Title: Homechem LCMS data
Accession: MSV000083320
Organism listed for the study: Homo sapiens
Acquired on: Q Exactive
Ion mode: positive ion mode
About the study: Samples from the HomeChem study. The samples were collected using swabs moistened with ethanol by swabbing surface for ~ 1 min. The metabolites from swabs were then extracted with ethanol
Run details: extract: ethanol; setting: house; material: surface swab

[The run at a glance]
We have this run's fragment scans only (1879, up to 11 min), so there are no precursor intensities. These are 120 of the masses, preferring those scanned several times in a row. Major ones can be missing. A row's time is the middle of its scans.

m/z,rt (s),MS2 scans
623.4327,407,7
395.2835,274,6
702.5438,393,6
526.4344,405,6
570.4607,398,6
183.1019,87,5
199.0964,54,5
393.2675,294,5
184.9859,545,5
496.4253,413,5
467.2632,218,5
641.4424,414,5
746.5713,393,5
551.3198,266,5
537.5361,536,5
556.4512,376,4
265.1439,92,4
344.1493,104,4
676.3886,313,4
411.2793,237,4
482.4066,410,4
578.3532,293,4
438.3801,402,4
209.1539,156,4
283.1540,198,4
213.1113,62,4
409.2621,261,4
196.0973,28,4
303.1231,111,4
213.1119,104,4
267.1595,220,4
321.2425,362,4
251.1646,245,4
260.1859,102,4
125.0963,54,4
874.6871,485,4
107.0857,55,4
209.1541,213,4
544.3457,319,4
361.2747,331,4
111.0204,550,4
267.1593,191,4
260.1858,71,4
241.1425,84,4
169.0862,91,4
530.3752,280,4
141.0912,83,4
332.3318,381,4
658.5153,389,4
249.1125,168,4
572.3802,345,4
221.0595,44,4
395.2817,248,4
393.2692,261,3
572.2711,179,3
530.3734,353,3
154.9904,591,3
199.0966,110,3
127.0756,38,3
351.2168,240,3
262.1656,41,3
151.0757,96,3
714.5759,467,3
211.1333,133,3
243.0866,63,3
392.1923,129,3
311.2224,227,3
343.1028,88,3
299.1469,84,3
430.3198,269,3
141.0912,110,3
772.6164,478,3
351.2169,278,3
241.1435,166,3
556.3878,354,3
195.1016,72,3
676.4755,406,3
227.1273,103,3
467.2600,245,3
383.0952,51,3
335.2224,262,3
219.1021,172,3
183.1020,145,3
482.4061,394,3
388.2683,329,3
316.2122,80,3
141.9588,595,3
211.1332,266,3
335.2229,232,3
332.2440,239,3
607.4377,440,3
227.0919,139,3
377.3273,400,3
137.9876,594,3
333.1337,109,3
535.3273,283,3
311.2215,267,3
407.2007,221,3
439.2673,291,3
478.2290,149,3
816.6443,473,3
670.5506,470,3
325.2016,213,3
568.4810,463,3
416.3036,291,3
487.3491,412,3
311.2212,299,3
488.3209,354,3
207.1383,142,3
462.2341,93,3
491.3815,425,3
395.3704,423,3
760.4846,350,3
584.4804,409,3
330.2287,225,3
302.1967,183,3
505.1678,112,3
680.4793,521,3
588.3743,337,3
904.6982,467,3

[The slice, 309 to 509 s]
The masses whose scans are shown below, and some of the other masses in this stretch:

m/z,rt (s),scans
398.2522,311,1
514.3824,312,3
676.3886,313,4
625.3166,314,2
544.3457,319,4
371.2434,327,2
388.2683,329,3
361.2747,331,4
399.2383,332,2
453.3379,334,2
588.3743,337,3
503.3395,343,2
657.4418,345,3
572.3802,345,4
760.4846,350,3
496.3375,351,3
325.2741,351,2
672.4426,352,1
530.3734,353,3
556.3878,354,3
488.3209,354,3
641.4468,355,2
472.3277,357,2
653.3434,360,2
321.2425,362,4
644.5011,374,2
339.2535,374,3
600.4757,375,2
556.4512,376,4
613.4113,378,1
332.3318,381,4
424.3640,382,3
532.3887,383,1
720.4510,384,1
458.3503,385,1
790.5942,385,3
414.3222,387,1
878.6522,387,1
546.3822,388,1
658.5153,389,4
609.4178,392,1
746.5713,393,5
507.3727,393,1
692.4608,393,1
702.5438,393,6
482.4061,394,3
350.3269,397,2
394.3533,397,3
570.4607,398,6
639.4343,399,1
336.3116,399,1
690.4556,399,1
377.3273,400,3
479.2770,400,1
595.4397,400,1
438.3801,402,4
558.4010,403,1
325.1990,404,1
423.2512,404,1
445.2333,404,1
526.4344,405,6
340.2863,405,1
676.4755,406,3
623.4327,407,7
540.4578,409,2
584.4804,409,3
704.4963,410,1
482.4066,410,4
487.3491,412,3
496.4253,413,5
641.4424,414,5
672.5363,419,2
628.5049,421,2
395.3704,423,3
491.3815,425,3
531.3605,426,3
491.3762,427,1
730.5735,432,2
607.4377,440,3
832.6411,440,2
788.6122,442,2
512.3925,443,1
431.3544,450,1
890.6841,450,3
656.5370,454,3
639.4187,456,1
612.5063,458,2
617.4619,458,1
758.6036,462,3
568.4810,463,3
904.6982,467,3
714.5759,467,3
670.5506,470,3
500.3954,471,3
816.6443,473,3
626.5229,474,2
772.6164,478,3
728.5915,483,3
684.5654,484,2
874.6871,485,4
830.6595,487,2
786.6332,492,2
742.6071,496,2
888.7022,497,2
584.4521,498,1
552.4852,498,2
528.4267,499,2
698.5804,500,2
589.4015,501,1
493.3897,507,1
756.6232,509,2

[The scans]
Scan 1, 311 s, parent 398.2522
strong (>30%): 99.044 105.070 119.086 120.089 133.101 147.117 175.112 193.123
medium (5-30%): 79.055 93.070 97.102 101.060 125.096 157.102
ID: The ion is C19H37NNaO6+. This ion alone may not settle the call.
Peak assignments:
m/z 193.123 C12H17O2+
m/z 175.112 C12H15O+
m/z 157.102 C12H13+
m/z 147.117 C11H15+
m/z 119.086 C9H11+
m/z 105.070 C8H9+
m/z 101.060 C5H9O2+
m/z 99.044 C5H7O2+
m/z 97.102 C7H13+
m/z 93.070 C7H9+
m/z 79.055 C6H7+

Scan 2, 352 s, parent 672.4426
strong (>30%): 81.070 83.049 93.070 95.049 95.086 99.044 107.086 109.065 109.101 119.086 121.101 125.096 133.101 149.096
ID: By mass alone: 119.086 C9H11+, 109.101 C8H13+, 109.065 C7H9O+, 107.086 C8H11+, 99.044 C5H7O2+, 95.086 C7H11+, 95.049 C6H7O+, 93.070 C7H9+, 83.049 C5H7O+, 81.070 C6H9+. Tentative formulas, best first: C46H58NO3+, score 0.30; C34H62N3O10+, score 0.21. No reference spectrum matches.

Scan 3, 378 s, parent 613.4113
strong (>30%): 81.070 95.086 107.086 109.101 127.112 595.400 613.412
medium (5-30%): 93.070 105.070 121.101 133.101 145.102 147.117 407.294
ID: The ion is C37H57O7+.
Peak assignments:
m/z 613.412 precursor
m/z 595.400 C37H55O6+ loss of H2O
m/z 407.294 C28H39O2+
m/z 147.117 C11H15+
m/z 145.102 C11H13+
m/z 127.112 C8H15O+
m/z 109.101 C8H13+
m/z 107.086 C8H11+
m/z 105.070 C8H9+
m/z 95.086 C7H11+
m/z 93.070 C7H9+
m/z 81.070 C6H9+

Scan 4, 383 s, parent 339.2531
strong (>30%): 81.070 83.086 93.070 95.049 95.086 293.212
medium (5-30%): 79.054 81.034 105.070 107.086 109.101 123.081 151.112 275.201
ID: A weak lead: FA 18:3;O2 ethyl ester, C20H34O4, [M+H]+.
Peak assignments:
m/z 293.212 C18H29O3+ loss of C2H6O
m/z 275.201 C18H27O2+
m/z 151.112 C10H15O+ loss of C10H20O3
m/z 109.101 C8H13+
m/z 107.086 C8H11+
m/z 105.070 C8H9+
m/z 95.086 C7H11+
m/z 95.049 C6H7O+
m/z 93.070 C7H9+
m/z 83.086 C6H11+
m/z 81.070 C6H9+
m/z 81.034 C5H5O+
m/z 79.054 C6H7+

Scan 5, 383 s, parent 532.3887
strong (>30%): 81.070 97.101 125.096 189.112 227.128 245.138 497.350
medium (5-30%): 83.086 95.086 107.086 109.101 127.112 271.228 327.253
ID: Tentative composition C28H54NO8+.
Peak assignments:
m/z 497.350 C28H49O7+ loss of H2O + NH3
m/z 327.253 C19H35O4+
m/z 271.228 C16H31O3+
m/z 245.138 C12H21O5+
m/z 227.128 C12H19O4+
m/z 189.112 C9H17O4+
m/z 127.112 C8H15O+
m/z 109.101 C8H13+
m/z 107.086 C8H11+
m/z 97.101 C7H13+
m/z 95.086 C7H11+
m/z 83.086 C6H11+
m/z 81.070 C6H9+

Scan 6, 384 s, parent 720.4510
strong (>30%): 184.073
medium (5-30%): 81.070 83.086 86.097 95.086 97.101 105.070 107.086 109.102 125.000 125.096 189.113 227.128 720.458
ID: By mass alone: 109.102 C8H13+, 107.086 C8H11+, 105.070 C8H9+, 97.101 C7H13+, 95.086 C7H11+, 86.097 C5H12N+, 83.086 C6H11+, 81.070 C6H9+. No confident formula. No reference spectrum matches.

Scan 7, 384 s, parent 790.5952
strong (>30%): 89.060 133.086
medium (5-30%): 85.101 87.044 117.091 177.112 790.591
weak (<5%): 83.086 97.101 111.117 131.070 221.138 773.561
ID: C39H84NO14+; most likely C39H80O14 as [M+NH4]+. No structure assigned.
Chance of each structure for C39H80O14 [M+NH4]+:
CCCCCCCCCCCCCOCCOCCOCCOCCOCCOCCOCCOCCOCCOCCOCCOCCOCCO: 45%
CC(C)CCCCCCCCCCOCCOCCOCCOCCOCCOCCOCCOCCOCCOCCOCCOCCOCCO: 5%
not listed: 50%
Peak assignments:
m/z 790.591 precursor
m/z 773.561 C39H81O14+ loss of NH3
m/z 177.112 C8H17O4+
m/z 117.091 C6H13O2+
m/z 97.101 C7H13+
m/z 89.060 C4H9O2+
m/z 87.044 C4H7O2+
m/z 85.101 C6H13+

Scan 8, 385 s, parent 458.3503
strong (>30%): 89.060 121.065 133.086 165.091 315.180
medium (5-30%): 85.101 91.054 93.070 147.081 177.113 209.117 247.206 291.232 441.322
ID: C25H48NO6+; most likely C25H44O6 as [M+NH4]+. No structure assigned. Likely class: Benzene and substituted derivatives.
Chance of each structure for C25H44O6 [M+NH4]+:
CCCCCCC(C)(C)c1ccc(OCCOCCOCCOCCOCCO)cc1: 28%
CCCCCCCCCc1ccc(OCCOCCOCCOCCOCCO)cc1: 14%
not listed: 58%
Peak assignments:
m/z 441.322 C25H45O6+ loss of NH3
m/z 315.180 C16H27O6+ loss of C9H21N
m/z 247.206 C17H27O+
m/z 209.117 C12H17O3+
m/z 165.091 C10H13O2+
m/z 147.081 C10H11O+
m/z 121.065 C8H9O+
m/z 93.070 C7H9+
m/z 91.054 C7H7+
m/z 85.101 C6H13+

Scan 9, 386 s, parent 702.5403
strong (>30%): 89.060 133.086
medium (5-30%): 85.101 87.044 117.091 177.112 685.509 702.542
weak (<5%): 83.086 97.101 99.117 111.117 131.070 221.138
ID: C35H76NO12+; most likely C35H72O12 as [M+NH4]+. No structure assigned. Likely class: Organooxygen compounds.
Chance of each structure for C35H72O12 [M+NH4]+:
CCCCCCCCCCCCCOCCOCCOCCOCCOCCOCCOCCOCCOCCOCCOCCO: 47%
CC(C)CCCCCCCCCCOCCOCCOCCOCCOCCOCCOCCOCCOCCOCCOCCO: 4%
not listed: 49%
Peak assignments:
m/z 702.542 precursor
m/z 685.509 C35H73O12+ loss of NH3
m/z 177.112 C8H17O4+
m/z 117.091 C6H13O2+
m/z 97.101 C7H13+
m/z 89.060 C4H9O2+
m/z 87.044 C4H7O2+
m/z 85.101 C6H13+
m/z 83.086 C6H11+

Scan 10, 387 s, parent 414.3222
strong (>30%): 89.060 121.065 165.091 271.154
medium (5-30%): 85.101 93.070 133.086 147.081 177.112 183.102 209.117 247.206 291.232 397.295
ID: C23H44NO5+; most likely C23H40O5 as [M+NH4]+. No structure assigned.
Peak assignments:
m/z 397.295 C23H41O5+ loss of NH3
m/z 271.154 C14H23O5+ loss of C9H21N
m/z 209.117 C12H17O3+
m/z 183.102 C10H15O3+
m/z 165.091 C10H13O2+
m/z 147.081 C10H11O+
m/z 121.065 C8H9O+
m/z 93.070 C7H9+
m/z 85.101 C6H13+

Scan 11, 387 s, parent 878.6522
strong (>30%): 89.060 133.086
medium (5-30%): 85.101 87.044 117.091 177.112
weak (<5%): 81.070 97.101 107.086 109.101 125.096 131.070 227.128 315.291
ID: By mass alone: 89.060 C4H9O2+, 87.044 C4H7O2+, 85.101 C6H13+. Commonly read as 89.060 (polyethylene glycol unit), though other structures fit. No confident formula. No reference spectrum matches.

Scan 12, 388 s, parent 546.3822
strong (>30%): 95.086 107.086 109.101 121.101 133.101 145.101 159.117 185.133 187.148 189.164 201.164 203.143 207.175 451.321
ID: By mass alone: 159.117 C12H15+, 145.101 C11H13+, 109.101 C8H13+, 107.086 C8H11+, 95.086 C7H11+. Tentative formulas, best first: C32H52NO6+, score 0.18. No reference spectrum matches.

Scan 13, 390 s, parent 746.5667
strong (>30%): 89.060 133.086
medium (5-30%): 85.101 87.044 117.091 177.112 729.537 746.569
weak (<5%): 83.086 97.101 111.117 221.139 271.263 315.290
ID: Tentatively CCCCCCCCCCCCCOCCOCCOCCOCCOCCOCCOCCOCCOCCOCCOCCOCCO or a related isomer (C37H76O13, [M+NH4]+).
Chance of each structure for C37H76O13 [M+NH4]+:
CCCCCCCCCCCCCOCCOCCOCCOCCOCCOCCOCCOCCOCCOCCOCCOCCO: 37%
CC(C)CCCCCCCCCCOCCOCCOCCOCCOCCOCCOCCOCCOCCOCCOCCOCCO: 4%
not listed: 59%
Peak assignments:
m/z 746.569 precursor
m/z 729.537 C37H77O13+ loss of NH3
m/z 177.112 C8H17O4+
m/z 117.091 C6H13O2+
m/z 89.060 C4H9O2+
m/z 87.044 C4H7O2+
m/z 85.101 C6H13+

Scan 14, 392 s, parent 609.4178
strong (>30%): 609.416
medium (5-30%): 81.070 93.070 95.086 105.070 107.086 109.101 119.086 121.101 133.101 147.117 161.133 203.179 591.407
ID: Tentative composition C38H57O6+.
Peak assignments:
m/z 609.416 precursor
m/z 591.407 C38H55O5+ loss of H2O
m/z 203.179 C15H23+
m/z 161.133 C12H17+
m/z 147.117 C11H15+
m/z 119.086 C9H11+
m/z 109.101 C8H13+
m/z 107.086 C8H11+
m/z 105.070 C8H9+
m/z 95.086 C7H11+
m/z 93.070 C7H9+
m/z 81.070 C6H9+

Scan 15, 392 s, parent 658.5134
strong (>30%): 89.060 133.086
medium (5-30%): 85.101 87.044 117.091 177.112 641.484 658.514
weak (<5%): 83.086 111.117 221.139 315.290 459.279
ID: Tentatively C13-Alcohol-10-ethoxylate, CCCCCCCCCCCCCOCCOCCOCCOCCOCCOCCOCCOCCOCCOCCO or a related isomer (C33H68O11, [M+NH4]+). Likely class: Organooxygen compounds.
Chance of each structure for C33H68O11 [M+NH4]+:
C13-Alcohol-10-ethoxylate, CCCCCCCCCCCCCOCCOCCOCCOCCOCCOCCOCCOCCOCCOCCO: 41%
CC(C)CCCCCCCCCCOCCOCCOCCOCCOCCOCCOCCOCCOCCOCCO: 5%
not listed: 54%
Peak assignments:
m/z 658.514 precursor
m/z 641.484 C33H69O11+ loss of NH3
m/z 177.112 C8H17O4+
m/z 117.091 C6H13O2+
m/z 89.060 C4H9O2+
m/z 87.044 C4H7O2+
m/z 85.101 C6H13+

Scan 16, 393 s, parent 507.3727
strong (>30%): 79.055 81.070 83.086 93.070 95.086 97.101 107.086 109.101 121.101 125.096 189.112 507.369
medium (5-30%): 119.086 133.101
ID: By mass alone: 119.086 C9H11+, 109.101 C8H13+, 107.086 C8H11+, 97.101 C7H13+, 95.086 C7H11+, 93.070 C7H9+, 83.086 C6H11+, 81.070 C6H9+, 79.055 C6H7+. Tentative formulas, best first: C27H55O6S+, score 0.30. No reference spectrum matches.

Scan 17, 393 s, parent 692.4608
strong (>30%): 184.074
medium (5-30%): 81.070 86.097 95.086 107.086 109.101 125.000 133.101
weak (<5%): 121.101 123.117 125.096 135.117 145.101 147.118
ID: By mass alone: 109.101 C8H13+, 107.086 C8H11+, 95.086 C7H11+, 86.097 C5H12N+, 81.070 C6H9+. No confident formula. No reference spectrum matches.

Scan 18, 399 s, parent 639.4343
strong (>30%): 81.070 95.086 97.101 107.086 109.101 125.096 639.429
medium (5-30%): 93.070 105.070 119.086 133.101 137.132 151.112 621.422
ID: Precursor loses H2O to 621.422. By mass alone: 137.132 C10H17+, 119.086 C9H11+, 109.101 C8H13+, 107.086 C8H11+, 105.070 C8H9+, 97.101 C7H13+, 95.086 C7H11+, 93.070 C7H9+, 81.070 C6H9+. Tentative formulas, best first: C32H63O12+, score 0.44; C33H59N4O8+, score 0.29; C43H60O2P+, score 0.18. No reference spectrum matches.

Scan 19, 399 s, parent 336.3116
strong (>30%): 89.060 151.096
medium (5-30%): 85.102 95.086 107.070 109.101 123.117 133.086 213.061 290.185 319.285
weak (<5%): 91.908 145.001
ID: [M+NH4]+ of C18H38O4; probably Triethylene Glycol Monododecyl Ether, CCCCCCCCCCCCOCCOCCOCCO or a near isomer.
Peak assignments:
m/z 319.285 C18H39O4+ loss of NH3
m/z 151.096 C6H15O4+ loss of C12H27N
m/z 123.117 C9H15+
m/z 109.101 C8H13+
m/z 107.070 C4H11O3+
m/z 95.086 C7H11+
m/z 85.102 C6H13+

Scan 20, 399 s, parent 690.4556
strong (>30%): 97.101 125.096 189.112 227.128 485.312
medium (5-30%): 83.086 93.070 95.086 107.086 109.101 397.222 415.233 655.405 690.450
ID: By mass alone: 109.101 C8H13+, 107.086 C8H11+, 97.101 C7H13+, 95.086 C7H11+, 93.070 C7H9+, 83.086 C6H11+. Tentative formulas, best first: C37H65NNaO9+, score 0.20. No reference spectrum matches.

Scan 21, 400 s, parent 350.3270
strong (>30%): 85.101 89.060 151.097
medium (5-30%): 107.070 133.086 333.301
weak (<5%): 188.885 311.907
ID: Tentatively 2-[2-(2-tridecoxyethoxy)ethoxy]ethanol, CCCCCCCCCCCCCOCCOCCOCCO or a related isomer (C19H40O4, [M+NH4]+).
Peak assignments:
m/z 333.301 C19H41O4+ loss of NH3
m/z 151.097 C6H15O4+ loss of C13H29N
m/z 107.070 C4H11O3+
m/z 85.101 C6H13+

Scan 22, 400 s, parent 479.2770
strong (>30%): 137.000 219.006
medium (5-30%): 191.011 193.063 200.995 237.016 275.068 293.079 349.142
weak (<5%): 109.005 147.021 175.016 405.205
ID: Tentative formulas, best first: C23H44O8P+, score 0.79; C28H40NaO5+, score 0.10. If right, neutral C23H43O8P, [M+H]+. If C23H44O8P+: assigned product ions: 349.142 C15H26O7P+, 293.079 C11H18O7P+, 237.016 C7H10O7P+, 219.006 C7H8O6P+, 200.995 C7H6O5P+, 193.063 C7H14O4P+, 191.011 C6H8O5P+, 147.021 C5H8O3P+, 137.000 C3H6O4P+. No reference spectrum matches.

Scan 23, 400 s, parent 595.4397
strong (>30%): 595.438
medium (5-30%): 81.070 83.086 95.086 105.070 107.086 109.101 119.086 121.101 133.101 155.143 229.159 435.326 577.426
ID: Tentative composition C38H59O5+. This scan alone may not settle the call.
Peak assignments:
m/z 595.438 precursor
m/z 577.426 C38H57O4+ loss of H2O
m/z 435.326 C30H43O2+ loss of C8H16O3
m/z 229.159 C16H21O+
m/z 155.143 C10H19O+
m/z 119.086 C9H11+
m/z 109.101 C8H13+
m/z 107.086 C8H11+
m/z 105.070 C8H9+
m/z 95.086 C7H11+
m/z 83.086 C6H11+
m/z 81.070 C6H9+

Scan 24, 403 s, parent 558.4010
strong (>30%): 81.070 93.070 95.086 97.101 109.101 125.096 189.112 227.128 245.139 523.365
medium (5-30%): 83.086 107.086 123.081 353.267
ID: Tentative composition C30H56NO8+.
Peak assignments:
m/z 523.365 C30H51O7+ loss of H2O + NH3
m/z 245.139 C12H21O5+
m/z 227.128 C12H19O4+
m/z 189.112 C9H17O4+
m/z 109.101 C8H13+
m/z 107.086 C8H11+
m/z 97.101 C7H13+
m/z 95.086 C7H11+
m/z 93.070 C7H9+
m/z 83.086 C6H11+
m/z 81.070 C6H9+

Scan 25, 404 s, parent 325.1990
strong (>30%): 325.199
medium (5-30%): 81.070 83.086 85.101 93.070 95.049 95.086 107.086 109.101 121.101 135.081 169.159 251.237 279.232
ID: C16H30NaO5+; most likely C16H30O5 as [M+Na]+. No structure assigned. This ion alone may not settle the call.
Peak assignments:
m/z 325.199 precursor
m/z 169.159 C11H21O+ loss of C5H9NaO4
m/z 109.101 C8H13+
m/z 107.086 C8H11+
m/z 95.086 C7H11+
m/z 95.049 C6H7O+
m/z 93.070 C7H9+
m/z 85.101 C6H13+
m/z 83.086 C6H11+
m/z 81.070 C6H9+

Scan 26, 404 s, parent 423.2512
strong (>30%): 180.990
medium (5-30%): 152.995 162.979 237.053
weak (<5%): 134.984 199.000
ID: Tentatively dibutyl 2-dibutoxyphosphorylbutanedioate, CCCCOC(=O)CC(C(=O)OCCCC)P(=O)(OCCCC)OCCCC (C20H39O7P, [M+H]+). Likely class: Organic phosphonic acids and derivatives.
Chance of each structure for C20H39O7P [M+H]+:
dibutyl 2-dibutoxyphosphorylbutanedioate, CCCCOC(=O)CC(C(=O)OCCCC)P(=O)(OCCCC)OCCCC: 64%
not listed: 36%
Peak assignments:
m/z 237.053 C8H14O6P+ loss of C12H26O
m/z 199.000 C4H8O7P+
m/z 180.990 C4H6O6P+
m/z 162.979 C4H4O5P+
m/z 152.995 C3H6O5P+
m/z 134.984 C3H4O4P+

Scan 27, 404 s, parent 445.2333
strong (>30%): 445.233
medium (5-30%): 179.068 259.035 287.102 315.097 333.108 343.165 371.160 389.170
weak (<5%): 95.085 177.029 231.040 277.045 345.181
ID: Elutes with scan 26, and together they fit one molecule, C20H39O7P, as [M+H]+ there and [M+Na]+ here. Tentatively dibutyl 2-dibutoxyphosphorylbutanedioate, CCCCOC(=O)CC(C(=O)OCCCC)P(=O)(OCCCC)OCCCC (C20H39O7P, [M+Na]+). Likely class: Organic phosphonic acids and derivatives.
Chance of each structure for C20H39O7P [M+Na]+:
dibutyl 2-dibutoxyphosphorylbutanedioate, CCCCOC(=O)CC(C(=O)OCCCC)P(=O)(OCCCC)OCCCC: 54%
CC(C)COC(=O)CC(C(=O)OCC(C)C)P(=O)(OCC(C)C)OCC(C)C (in silico): 6%
not listed: 40%
Peak assignments:
m/z 445.233 precursor
m/z 389.170 C16H31NaO7P+ loss of C4H8
m/z 371.160 C16H29NaO6P+ loss of C4H10O
m/z 345.181 C15H31NaO5P+ loss of C5H8O2
m/z 343.165 C15H29NaO5P+ loss of C5H10O2
m/z 333.108 C12H23NaO7P+ loss of C8H16
m/z 315.097 C12H21NaO6P+ loss of C8H18O
m/z 287.102 C11H21NaO5P+ loss of C9H18O2
m/z 277.045 C8H15NaO7P+ loss of C12H24
m/z 259.035 C8H13NaO6P+ loss of C12H26O
m/z 231.040 C7H13NaO5P+
m/z 179.068 C8H12NaO3+
m/z 177.029 C4H11NaO4P+
m/z 95.085 C7H11+

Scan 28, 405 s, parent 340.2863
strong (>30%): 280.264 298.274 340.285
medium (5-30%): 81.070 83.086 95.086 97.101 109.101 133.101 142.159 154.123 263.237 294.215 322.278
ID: Tentative composition C20H38NO3+.
Peak assignments:
m/z 340.285 precursor
m/z 298.274 C18H36NO2+ loss of C2H2O
m/z 280.264 C18H34NO+ loss of C2H4O2
m/z 263.237 C18H31O+ loss of C2H7NO2
m/z 154.123 C9H16NO+ loss of C11H22O2
m/z 142.159 C9H20N+ loss of C11H18O3
m/z 109.101 C8H13+
m/z 97.101 C7H13+
m/z 95.086 C7H11+
m/z 83.086 C6H11+
m/z 81.070 C6H9+

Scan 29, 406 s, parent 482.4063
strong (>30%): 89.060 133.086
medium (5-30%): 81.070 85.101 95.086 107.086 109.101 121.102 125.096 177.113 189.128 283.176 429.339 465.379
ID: C25H56NO7+; most likely C25H52O7 as [M+NH4]+. No structure assigned. Likely class: Organooxygen compounds. This scan alone may not settle the call.
Peak assignments:
m/z 465.379 C25H53O7+ loss of NH3
m/z 283.176 C12H27O7+ loss of C13H29N
m/z 189.128 C13H17O+
m/z 109.101 C8H13+
m/z 107.086 C8H11+
m/z 95.086 C7H11+
m/z 85.101 C6H13+
m/z 81.070 C6H9+

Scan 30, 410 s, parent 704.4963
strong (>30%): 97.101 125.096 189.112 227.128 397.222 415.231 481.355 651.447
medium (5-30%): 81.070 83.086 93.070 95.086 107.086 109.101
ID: C37H70NO11+; most likely C37H66O11 as [M+NH4]+. No structure assigned.
Peak assignments:
m/z 651.447 C37H63O9+ loss of 2 H2O + NH3
m/z 481.355 C28H49O6+
m/z 415.231 C21H35O8+
m/z 227.128 C12H19O4+
m/z 189.112 C9H17O4+
m/z 109.101 C8H13+
m/z 107.086 C8H11+
m/z 97.101 C7H13+
m/z 95.086 C7H11+
m/z 93.070 C7H9+
m/z 83.086 C6H11+
m/z 81.070 C6H9+

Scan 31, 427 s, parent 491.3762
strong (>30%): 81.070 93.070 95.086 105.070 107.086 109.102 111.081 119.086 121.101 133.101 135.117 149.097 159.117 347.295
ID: Formula only (level 4): ion C30H51O5+; adduct uncertain.
Peak assignments:
m/z 347.295 C23H39O2+ loss of C7H12O3
m/z 159.117 C12H15+
m/z 135.117 C10H15+
m/z 119.086 C9H11+
m/z 111.081 C7H11O+
m/z 109.102 C8H13+
m/z 107.086 C8H11+
m/z 105.070 C8H9+
m/z 95.086 C7H11+
m/z 93.070 C7H9+
m/z 81.070 C6H9+

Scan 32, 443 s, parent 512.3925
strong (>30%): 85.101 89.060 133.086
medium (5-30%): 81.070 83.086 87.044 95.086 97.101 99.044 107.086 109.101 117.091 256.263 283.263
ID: By mass alone: 117.091 C6H13O2+, 109.101 C8H13+, 107.086 C8H11+, 97.101 C7H13+, 95.086 C7H11+, 89.060 C4H9O2+, 87.044 C4H7O2+, 85.101 C6H13+, 83.086 C6H11+, 81.070 C6H9+. Commonly read as 89.060 (polyethylene glycol unit), though other structures fit. No confident formula. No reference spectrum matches.

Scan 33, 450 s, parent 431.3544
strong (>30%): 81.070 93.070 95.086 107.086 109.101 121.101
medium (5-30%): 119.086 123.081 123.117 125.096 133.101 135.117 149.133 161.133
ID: The ion is C28H47O3+.
Peak assignments:
m/z 161.133 C12H17+
m/z 149.133 C11H17+
m/z 135.117 C10H15+
m/z 123.117 C9H15+
m/z 119.086 C9H11+
m/z 109.101 C8H13+
m/z 107.086 C8H11+
m/z 95.086 C7H11+
m/z 93.070 C7H9+
m/z 81.070 C6H9+

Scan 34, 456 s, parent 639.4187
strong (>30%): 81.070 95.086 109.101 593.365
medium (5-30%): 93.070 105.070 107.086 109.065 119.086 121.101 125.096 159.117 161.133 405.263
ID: By mass alone: 161.133 C12H17+, 159.117 C12H15+, 119.086 C9H11+, 109.101 C8H13+, 109.065 C7H9O+, 107.086 C8H11+, 105.070 C8H9+, 95.086 C7H11+, 93.070 C7H9+, 81.070 C6H9+. No confident formula. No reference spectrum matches.

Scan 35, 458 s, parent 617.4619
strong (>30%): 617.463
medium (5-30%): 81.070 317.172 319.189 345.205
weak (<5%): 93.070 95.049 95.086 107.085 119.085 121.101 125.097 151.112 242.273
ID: Tentative composition C32H66NaO9+. This ion alone may not settle the call.
Peak assignments:
m/z 617.463 precursor
m/z 151.112 C10H15O+
m/z 119.085 C9H11+
m/z 107.085 C8H11+
m/z 95.086 C7H11+
m/z 95.049 C6H7O+
m/z 93.070 C7H9+
m/z 81.070 C6H9+

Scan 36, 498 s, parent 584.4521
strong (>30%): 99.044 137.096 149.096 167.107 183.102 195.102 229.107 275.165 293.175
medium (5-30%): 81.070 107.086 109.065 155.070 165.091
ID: Tentative composition C33H62NO7+.
Peak assignments:
m/z 293.175 C17H25O4+
m/z 275.165 C17H23O3+
m/z 229.107 C11H17O5+
m/z 195.102 C11H15O3+
m/z 183.102 C10H15O3+
m/z 167.107 C10H15O2+
m/z 165.091 C10H13O2+
m/z 155.070 C8H11O3+
m/z 137.096 C9H13O+
m/z 109.065 C7H9O+
m/z 107.086 C8H11+
m/z 99.044 C5H7O2+
m/z 81.070 C6H9+

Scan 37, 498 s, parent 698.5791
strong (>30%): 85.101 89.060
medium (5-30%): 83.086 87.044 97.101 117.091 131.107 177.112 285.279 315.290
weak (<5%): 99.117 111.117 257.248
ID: C37H80NO10+; most likely C37H76O10 as [M+NH4]+. No structure assigned. Likely class: Organooxygen compounds.
Chance of each structure for C37H76O10 [M+NH4]+:
CCCCCCCCCCCCCCOCC(C)OCC(C)OCC(C)OCC(C)OCC(C)OCCOCCOCCOCCO: 10%
not listed: 90%
Peak assignments:
m/z 315.290 C19H39O3+
m/z 285.279 C18H37O2+
m/z 257.248 C16H33O2+
m/z 131.107 C7H15O2+
m/z 117.091 C6H13O2+
m/z 111.117 C8H15+
m/z 97.101 C7H13+
m/z 87.044 C4H7O2+
m/z 85.101 C6H13+
m/z 83.086 C6H11+

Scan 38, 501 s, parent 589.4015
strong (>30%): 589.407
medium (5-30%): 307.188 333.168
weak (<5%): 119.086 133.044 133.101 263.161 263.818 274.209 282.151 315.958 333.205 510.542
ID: By mass alone: 119.086 C9H11+. No confident formula. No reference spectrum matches.

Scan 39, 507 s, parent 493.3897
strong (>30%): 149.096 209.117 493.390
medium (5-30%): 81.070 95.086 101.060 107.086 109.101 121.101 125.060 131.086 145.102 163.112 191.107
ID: Level 4: C30H53O5+.
Peak assignments:
m/z 493.390 precursor
m/z 209.117 C12H17O3+
m/z 191.107 C12H15O2+
m/z 163.112 C11H15O+
m/z 145.102 C11H13+
m/z 131.086 C10H11+
m/z 125.060 C7H9O2+
m/z 109.101 C8H13+
m/z 107.086 C8H11+
m/z 101.060 C5H9O2+
m/z 95.086 C7H11+
m/z 81.070 C6H9+

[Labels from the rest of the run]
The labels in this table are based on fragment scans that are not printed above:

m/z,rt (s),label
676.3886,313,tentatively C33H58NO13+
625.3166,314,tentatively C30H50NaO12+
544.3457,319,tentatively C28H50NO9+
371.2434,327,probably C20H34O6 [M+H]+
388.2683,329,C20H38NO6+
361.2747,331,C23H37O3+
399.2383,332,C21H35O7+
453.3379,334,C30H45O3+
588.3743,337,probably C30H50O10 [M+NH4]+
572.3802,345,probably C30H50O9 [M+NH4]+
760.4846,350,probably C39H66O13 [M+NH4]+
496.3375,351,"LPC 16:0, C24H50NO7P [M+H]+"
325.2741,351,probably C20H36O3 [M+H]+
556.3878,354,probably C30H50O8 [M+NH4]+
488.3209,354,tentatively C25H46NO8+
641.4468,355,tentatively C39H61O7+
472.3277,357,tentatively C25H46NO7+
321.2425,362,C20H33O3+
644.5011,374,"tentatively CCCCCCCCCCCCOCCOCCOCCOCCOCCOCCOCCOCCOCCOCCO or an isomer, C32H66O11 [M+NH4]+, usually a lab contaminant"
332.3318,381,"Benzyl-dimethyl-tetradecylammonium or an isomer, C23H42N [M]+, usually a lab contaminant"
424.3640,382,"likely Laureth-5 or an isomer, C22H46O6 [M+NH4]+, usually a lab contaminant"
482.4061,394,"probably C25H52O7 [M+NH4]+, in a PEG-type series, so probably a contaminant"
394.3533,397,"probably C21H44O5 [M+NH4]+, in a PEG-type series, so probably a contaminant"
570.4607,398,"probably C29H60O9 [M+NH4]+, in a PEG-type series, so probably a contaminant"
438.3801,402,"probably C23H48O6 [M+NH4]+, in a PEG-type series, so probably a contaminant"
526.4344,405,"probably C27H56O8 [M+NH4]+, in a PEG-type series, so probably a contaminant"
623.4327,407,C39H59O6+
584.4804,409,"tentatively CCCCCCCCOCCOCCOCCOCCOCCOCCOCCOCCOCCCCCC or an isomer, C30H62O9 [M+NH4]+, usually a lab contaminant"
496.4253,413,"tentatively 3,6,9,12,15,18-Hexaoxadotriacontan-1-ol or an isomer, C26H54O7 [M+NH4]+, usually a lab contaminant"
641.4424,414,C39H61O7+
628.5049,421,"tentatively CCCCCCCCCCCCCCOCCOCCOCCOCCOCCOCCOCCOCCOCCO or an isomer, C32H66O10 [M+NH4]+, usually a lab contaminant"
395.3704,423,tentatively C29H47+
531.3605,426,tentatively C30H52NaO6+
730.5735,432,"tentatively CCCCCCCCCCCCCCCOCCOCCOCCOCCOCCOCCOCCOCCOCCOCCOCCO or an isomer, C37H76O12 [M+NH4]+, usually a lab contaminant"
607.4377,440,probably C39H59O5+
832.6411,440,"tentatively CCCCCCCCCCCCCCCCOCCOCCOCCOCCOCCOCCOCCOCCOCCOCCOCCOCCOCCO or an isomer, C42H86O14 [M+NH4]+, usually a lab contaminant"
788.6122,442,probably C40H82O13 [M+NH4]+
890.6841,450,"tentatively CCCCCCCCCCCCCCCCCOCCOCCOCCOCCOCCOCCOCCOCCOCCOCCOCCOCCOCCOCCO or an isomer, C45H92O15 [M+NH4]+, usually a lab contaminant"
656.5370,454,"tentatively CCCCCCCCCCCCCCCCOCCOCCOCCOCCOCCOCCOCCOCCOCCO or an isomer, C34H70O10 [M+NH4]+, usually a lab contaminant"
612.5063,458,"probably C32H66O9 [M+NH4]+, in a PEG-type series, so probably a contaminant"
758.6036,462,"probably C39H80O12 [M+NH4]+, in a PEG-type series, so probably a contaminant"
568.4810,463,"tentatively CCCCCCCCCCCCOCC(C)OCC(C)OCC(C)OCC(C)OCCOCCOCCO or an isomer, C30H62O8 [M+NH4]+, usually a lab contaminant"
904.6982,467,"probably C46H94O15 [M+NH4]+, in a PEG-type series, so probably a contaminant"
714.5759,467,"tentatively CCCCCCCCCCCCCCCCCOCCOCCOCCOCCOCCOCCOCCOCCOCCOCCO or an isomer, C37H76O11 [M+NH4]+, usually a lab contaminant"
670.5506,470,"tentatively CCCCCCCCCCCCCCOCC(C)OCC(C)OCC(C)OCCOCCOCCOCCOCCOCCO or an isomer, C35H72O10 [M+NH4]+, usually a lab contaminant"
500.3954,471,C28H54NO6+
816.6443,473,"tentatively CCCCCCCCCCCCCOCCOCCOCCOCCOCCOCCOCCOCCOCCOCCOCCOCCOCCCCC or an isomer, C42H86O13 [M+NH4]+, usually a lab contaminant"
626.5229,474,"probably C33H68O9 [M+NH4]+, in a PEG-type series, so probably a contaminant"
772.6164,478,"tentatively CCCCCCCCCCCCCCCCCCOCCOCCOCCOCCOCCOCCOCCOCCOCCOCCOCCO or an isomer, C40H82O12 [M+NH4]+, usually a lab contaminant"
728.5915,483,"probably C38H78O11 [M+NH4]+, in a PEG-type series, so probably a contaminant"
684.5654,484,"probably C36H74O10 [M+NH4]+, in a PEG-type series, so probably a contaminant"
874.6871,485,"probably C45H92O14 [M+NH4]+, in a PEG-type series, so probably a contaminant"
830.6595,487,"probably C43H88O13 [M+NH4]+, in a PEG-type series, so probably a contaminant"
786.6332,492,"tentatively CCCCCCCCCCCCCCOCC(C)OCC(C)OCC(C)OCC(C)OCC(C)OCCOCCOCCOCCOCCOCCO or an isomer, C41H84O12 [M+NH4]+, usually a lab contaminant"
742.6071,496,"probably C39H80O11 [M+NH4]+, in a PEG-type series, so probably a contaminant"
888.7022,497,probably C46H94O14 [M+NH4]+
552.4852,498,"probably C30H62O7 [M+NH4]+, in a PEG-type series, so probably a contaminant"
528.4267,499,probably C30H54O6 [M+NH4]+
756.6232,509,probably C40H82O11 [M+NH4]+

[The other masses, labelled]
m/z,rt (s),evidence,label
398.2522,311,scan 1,probably C19H37NNaO6+
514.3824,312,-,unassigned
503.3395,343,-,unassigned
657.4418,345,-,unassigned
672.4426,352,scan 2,unassigned
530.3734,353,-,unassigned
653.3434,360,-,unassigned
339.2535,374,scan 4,"tentatively FA 18:3;O2 ethyl ester, C20H34O4 [M+H]+"
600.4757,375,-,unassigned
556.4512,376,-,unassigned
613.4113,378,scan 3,C37H57O7+
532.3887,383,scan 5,tentatively C28H54NO8+
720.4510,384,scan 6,unassigned
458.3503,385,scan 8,probably C25H44O6 [M+NH4]+
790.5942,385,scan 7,probably C39H80O14 [M+NH4]+
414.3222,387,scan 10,probably C23H40O5 [M+NH4]+
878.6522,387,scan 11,unassigned
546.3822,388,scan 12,unassigned
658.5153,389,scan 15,"tentatively C13-Alcohol-10-ethoxylate or an isomer, C33H68O11 [M+NH4]+, usually a lab contaminant"
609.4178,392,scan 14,tentatively C38H57O6+
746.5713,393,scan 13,"tentatively CCCCCCCCCCCCCOCCOCCOCCOCCOCCOCCOCCOCCOCCOCCOCCOCCO or an isomer, C37H76O13 [M+NH4]+, usually a lab contaminant"
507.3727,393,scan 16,unassigned
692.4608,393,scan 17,unassigned
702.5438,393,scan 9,probably C35H72O12 [M+NH4]+
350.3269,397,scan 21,"tentatively 2-[2-(2-tridecoxyethoxy)ethoxy]ethanol or an isomer, C19H40O4 [M+NH4]+, usually a lab contaminant"
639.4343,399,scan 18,unassigned
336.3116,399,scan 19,"likely Triethylene Glycol Monododecyl Ether or an isomer, C18H38O4 [M+NH4]+, usually a lab contaminant"
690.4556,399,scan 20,unassigned
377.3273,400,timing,"probably [M+H]+ of the molecule that gives 394.3533 (C21H44O5), in a PEG-type series, so probably a contaminant"
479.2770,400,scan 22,unassigned
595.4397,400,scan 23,tentatively C38H59O5+
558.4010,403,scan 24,tentatively C30H56NO8+
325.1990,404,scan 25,probably C16H30O5 [M+Na]+
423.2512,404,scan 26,"tentatively dibutyl 2-dibutoxyphosphorylbutanedioate, C20H39O7P [M+H]+, usually a lab contaminant"
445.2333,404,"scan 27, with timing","probably [M+Na]+ of the molecule that gives 423.2512 (tentatively dibutyl 2-dibutoxyphosphorylbutanedioate), usually a lab contaminant"
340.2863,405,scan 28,tentatively C20H38NO3+
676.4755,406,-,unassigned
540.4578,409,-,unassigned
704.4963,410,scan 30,probably C37H66O11 [M+NH4]+
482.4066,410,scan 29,"probably C25H52O7 [M+NH4]+, in a PEG-type series, so probably a contaminant"
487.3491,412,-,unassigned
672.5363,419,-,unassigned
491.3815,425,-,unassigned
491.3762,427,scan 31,C30H51O5+
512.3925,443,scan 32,unassigned
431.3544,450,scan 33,C28H47O3+
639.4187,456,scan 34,unassigned
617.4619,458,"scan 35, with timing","probably [M+Na]+ of the molecule that gives 612.5063 (C32H66O9), in a PEG-type series, so probably a contaminant"
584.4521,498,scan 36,tentatively C33H62NO7+
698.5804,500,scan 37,"probably C37H76O10 [M+NH4]+, in a PEG-type series, so probably a contaminant"
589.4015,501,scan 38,unassigned
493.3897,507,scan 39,C30H53O5+

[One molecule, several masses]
- At 397 s, 2 masses probably come from one molecule, C21H44O5, in a PEG-type series, so probably a contaminant: 394.3533 [M+NH4]+ and 377.3273 [M+H]+.
- At 404 s, 2 masses probably come from one molecule, tentatively dibutyl 2-dibutoxyphosphorylbutanedioate (C20H39O7P), usually a lab contaminant: 423.2512 [M+H]+ and 445.2333 [M+Na]+.
- At 458 s, 2 masses probably come from one molecule, C32H66O9, in a PEG-type series, so probably a contaminant: 612.5063 [M+NH4]+ and 617.4619 [M+Na]+.